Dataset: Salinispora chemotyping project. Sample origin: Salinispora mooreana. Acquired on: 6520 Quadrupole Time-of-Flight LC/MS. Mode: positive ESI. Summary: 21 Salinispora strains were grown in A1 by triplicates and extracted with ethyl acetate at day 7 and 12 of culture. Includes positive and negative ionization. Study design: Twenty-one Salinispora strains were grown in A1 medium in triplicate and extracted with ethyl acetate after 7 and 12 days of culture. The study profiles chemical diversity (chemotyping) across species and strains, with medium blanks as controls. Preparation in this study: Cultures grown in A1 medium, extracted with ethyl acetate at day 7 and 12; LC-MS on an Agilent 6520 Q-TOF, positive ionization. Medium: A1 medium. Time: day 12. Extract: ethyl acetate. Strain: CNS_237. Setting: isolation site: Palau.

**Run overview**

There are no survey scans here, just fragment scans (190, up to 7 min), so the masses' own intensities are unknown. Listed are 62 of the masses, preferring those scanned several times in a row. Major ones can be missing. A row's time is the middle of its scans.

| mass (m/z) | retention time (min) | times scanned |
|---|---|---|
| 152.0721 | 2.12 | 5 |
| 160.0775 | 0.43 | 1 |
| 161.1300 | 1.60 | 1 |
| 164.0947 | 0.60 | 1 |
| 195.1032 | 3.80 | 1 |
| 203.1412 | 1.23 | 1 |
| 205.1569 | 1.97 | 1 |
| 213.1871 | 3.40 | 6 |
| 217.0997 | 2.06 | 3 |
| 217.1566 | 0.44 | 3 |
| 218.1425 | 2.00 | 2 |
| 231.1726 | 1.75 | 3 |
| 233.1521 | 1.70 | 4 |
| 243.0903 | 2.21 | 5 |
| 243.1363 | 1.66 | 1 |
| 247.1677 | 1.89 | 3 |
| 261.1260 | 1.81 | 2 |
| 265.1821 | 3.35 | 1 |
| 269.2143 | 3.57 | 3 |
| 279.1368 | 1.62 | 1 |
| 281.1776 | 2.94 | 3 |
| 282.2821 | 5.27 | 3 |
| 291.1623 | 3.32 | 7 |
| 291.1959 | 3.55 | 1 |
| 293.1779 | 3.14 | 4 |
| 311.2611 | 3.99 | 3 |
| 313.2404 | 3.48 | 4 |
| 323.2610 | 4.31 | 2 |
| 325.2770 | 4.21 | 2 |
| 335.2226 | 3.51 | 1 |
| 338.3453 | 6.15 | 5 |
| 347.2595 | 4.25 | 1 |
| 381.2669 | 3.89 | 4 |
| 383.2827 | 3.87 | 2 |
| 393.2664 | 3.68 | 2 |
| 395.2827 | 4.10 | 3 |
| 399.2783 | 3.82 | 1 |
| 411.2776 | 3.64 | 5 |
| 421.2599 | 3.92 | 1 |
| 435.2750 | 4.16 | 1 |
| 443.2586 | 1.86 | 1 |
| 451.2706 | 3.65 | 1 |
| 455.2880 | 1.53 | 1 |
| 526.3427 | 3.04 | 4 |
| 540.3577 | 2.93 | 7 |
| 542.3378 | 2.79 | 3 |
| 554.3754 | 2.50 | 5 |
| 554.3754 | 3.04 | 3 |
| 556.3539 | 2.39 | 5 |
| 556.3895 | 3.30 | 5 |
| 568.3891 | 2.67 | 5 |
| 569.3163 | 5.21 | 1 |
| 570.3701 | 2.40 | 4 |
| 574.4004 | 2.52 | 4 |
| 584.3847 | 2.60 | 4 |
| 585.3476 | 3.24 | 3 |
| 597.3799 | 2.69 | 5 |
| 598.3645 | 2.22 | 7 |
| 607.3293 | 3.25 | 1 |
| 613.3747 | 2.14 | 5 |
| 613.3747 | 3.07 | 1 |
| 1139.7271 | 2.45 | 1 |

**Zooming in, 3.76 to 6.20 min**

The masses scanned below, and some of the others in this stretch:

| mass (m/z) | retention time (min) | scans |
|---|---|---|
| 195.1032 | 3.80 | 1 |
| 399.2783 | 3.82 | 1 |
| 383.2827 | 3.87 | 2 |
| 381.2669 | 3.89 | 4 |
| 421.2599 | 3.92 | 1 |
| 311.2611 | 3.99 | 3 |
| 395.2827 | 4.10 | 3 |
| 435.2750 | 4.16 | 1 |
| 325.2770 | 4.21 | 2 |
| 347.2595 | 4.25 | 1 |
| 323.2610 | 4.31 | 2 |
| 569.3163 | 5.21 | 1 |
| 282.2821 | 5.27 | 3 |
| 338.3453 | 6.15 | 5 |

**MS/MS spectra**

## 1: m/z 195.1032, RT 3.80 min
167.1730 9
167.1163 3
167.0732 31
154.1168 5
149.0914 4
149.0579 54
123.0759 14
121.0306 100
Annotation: The ion is C11H15O3+. A better scan would help confirm this. Some main peaks are unassigned, so the spectrum may be mixed.

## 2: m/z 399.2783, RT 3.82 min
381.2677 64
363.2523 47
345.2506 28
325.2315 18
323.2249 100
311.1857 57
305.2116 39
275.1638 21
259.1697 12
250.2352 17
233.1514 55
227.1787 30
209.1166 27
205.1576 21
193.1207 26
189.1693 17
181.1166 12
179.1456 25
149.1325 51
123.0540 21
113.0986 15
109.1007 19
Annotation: Candidate ion formulas, none certain: C21H40N2O3P+ 0.15. Mass differences fit H2O to 381.2677. By mass alone: 149.1325 C11H17+, 109.1007 C8H13+.

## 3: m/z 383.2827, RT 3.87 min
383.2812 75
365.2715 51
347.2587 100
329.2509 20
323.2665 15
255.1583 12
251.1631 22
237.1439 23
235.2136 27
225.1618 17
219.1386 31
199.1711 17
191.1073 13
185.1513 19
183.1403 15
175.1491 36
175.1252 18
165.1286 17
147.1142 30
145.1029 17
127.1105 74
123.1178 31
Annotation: Candidate ion formulas, none certain: C21H40N2O2P+ 0.14. Mass differences fit H2O to 365.2715, 2 H2O to 347.2587, 3 H2O to 329.2509. By mass alone: 123.1178 C9H15+.

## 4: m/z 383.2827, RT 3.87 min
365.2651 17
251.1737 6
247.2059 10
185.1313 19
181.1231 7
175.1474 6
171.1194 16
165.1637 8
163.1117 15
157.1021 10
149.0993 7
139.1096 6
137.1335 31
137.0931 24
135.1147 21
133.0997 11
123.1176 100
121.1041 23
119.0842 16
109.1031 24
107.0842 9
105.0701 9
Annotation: By mass alone: 165.1637 C12H21+, 157.1021 C12H13+, 123.1176 C9H15+, 105.0701 C8H9+.

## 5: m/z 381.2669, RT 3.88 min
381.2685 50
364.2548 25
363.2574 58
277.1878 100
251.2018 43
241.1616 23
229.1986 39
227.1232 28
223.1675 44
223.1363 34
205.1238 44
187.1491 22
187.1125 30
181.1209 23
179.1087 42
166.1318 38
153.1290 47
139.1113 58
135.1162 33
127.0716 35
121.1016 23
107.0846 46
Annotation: By mass alone: 135.1162 C10H15+, 121.1016 C9H13+.

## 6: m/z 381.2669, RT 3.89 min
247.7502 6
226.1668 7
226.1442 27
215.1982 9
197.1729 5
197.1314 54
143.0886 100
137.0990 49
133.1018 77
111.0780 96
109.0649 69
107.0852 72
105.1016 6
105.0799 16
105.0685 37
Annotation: By mass alone: 133.1018 C10H13+, 107.0852 C8H11+, 105.1016 C4H13N2O+.

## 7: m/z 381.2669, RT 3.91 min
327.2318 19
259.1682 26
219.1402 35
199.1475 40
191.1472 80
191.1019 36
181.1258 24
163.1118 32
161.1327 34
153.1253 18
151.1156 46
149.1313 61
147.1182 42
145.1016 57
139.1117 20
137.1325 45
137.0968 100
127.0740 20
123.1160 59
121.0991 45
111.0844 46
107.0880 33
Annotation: Candidate ion formulas, none certain: C19H41O5S+ 0.13. Mass differences fit 3 H2O to 327.2318. By mass alone: 161.1327 C12H17+, 145.1016 C11H13+, 137.1325 C10H17+, 137.0968 C9H13O+.

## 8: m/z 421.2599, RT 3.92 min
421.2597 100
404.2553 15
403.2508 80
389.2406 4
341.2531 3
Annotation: Candidate ion formulas, none certain: C25H33N4O2+ 0.26.

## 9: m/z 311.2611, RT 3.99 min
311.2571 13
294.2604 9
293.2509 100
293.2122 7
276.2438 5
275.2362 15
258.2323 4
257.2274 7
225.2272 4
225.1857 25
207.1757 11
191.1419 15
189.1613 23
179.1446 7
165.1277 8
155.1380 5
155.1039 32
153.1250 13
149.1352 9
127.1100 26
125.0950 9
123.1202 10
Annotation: Mass differences fit H2O to 293.2509.

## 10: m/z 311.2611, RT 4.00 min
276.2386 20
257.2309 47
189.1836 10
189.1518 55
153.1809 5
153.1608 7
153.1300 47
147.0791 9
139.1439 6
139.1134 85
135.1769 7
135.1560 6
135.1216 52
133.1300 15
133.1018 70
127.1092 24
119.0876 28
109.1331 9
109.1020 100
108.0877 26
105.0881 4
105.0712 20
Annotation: By mass alone: 109.1020 C8H13+.

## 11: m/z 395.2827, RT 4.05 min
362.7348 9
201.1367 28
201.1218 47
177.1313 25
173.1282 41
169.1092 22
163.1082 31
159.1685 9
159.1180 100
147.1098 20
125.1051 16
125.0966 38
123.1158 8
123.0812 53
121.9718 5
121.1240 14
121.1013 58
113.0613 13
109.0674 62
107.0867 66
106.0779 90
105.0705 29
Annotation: By mass alone: 125.0966 C8H13O+, 123.0812 C8H11O+, 121.1013 C9H13+, 105.0705 C8H9+.

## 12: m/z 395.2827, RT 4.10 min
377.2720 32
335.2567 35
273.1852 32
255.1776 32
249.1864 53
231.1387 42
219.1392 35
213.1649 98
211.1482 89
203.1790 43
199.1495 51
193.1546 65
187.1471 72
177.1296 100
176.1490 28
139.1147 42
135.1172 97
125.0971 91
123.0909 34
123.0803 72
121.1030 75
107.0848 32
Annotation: Mass differences fit H2O to 377.2720. By mass alone: 135.1172 C10H15+, 125.0971 C8H13O+, 123.0909 C7H11N2+, 107.0848 C8H11+.

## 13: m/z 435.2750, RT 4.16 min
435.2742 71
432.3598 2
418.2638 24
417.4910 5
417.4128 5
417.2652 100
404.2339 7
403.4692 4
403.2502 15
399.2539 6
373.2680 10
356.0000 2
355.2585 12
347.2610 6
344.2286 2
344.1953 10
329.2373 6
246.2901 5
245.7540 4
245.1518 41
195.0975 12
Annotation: Tentative composition C25H39O6+. (p = 0.66).
Peaks:
  m/z 245.1518 C16H21O2+ loss of C9H18O4
  m/z 344.1953 C21H28O4+•
  m/z 399.2539 C25H35O4+ loss of 2 H2O
  m/z 403.2502 C24H35O5+ loss of CH4O
  m/z 417.2652 C25H37O5+ loss of H2O
  m/z 435.2742 C25H39O6+ precursor

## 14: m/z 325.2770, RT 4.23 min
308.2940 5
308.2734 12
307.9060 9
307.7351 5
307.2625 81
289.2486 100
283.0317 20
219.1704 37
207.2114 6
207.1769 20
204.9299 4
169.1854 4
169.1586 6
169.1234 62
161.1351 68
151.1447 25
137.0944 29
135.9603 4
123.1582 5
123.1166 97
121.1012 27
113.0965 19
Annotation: Tentative composition C20H37O3+. A better scan would help confirm this. Some main peaks are unassigned, so the spectrum may be mixed.

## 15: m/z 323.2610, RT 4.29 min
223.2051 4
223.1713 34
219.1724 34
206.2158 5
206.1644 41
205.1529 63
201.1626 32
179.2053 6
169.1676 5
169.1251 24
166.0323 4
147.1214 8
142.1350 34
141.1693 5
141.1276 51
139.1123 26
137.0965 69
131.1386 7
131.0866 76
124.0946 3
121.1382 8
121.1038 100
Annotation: Tentative composition C20H35O3+. A better scan would help confirm this.

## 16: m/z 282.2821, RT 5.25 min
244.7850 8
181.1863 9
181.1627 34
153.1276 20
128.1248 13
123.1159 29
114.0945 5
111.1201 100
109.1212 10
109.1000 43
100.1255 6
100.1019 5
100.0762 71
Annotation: Tentative composition C18H36NO+. A better scan would help confirm this. (p = 0.88).
Peaks:
  m/z 100.0762 C5H10NO+ loss of C13H26
  m/z 109.1000 C8H13+ loss of C10H23NO
  m/z 123.1159 C9H15+ loss of C9H21NO
  m/z 153.1276 C10H17O+ loss of C8H19N

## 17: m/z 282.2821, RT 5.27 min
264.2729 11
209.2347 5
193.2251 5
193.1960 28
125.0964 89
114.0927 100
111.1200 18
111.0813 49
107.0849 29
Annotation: Tentative composition C18H36NO+. A better scan would help confirm this. (p = 0.85).
Peaks:
  m/z 107.0849 C8H11+
  m/z 111.0813 C7H11O+ loss of C11H25N
  m/z 125.0964 C8H13O+ loss of C10H23N
  m/z 193.1960 C14H25+ loss of C4H11NO

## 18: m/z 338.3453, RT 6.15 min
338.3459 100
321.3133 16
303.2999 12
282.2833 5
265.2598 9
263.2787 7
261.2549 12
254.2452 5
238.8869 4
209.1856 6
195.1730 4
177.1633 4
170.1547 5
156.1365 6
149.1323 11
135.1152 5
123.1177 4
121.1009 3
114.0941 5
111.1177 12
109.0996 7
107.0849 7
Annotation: By mass alone: 123.1177 C9H15+, 121.1009 C9H13+, 111.1177 C8H15+, 107.0849 C8H11+.

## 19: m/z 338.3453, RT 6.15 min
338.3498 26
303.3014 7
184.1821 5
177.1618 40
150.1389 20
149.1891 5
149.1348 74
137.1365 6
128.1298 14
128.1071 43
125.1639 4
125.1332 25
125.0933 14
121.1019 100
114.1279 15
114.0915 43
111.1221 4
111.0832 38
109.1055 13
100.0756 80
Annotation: Likely the lipid FA 22:1 amide (C22H43NO, [M+H]+). A better scan would help confirm this. (p = 0.79).
Peaks:
  m/z 100.0756 C5H10NO+
  m/z 114.0915 C6H12NO+
  m/z 114.1279 C7H16N+
  m/z 121.1019 C9H13+
  m/z 125.1332 C9H17+
  m/z 128.1071 C7H14NO+

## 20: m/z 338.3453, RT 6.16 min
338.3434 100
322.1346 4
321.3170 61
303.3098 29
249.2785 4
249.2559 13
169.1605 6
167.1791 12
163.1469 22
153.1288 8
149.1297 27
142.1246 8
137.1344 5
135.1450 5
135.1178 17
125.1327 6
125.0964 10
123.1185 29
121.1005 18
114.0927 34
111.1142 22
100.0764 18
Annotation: Likely the lipid FA 22:1 amide (C22H43NO, [M+H]+). A better scan would help confirm this. (p = 0.79).
Peaks:
  m/z 100.0764 C5H10NO+
  m/z 121.1005 C9H13+
  m/z 125.0964 C8H13O+
  m/z 125.1327 C9H17+
  m/z 135.1178 C10H15+
  m/z 163.1469 C12H19+
  m/z 167.1791 C12H23+ loss of C10H21NO
  m/z 249.2559 C18H33+ loss of C4H11NO
  m/z 321.3170 C22H41O+ loss of NH3
  m/z 338.3434 C22H44NO+ precursor

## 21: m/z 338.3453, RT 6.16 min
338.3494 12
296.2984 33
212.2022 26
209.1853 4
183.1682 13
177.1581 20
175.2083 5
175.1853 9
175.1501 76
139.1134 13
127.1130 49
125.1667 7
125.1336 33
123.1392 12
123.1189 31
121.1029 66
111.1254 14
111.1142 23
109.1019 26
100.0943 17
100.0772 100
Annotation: Tentative composition C22H44NO+. A better scan would help confirm this. Some main peaks are unassigned, so the spectrum may be mixed.

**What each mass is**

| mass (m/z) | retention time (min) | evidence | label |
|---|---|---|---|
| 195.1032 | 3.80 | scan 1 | probably C11H15O3+ (the spectrum may be mixed) |
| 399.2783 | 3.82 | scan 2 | no label |
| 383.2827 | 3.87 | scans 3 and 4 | no label |
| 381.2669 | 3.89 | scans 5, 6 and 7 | no label |
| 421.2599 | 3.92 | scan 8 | no label |
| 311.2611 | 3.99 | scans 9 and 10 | no label |
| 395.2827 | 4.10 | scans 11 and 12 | no label |
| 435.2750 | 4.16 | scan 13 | tentatively C25H39O6+ |
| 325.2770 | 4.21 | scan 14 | tentatively C20H37O3+ (the spectrum may be mixed) |
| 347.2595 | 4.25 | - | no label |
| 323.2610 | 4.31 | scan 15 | tentatively C20H35O3+ |
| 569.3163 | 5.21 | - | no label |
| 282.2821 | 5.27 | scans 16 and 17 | tentatively C18H36NO+ |
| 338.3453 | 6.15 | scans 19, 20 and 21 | likely FA 22:1 amide, C22H43NO [M+H]+, usually a lab contaminant |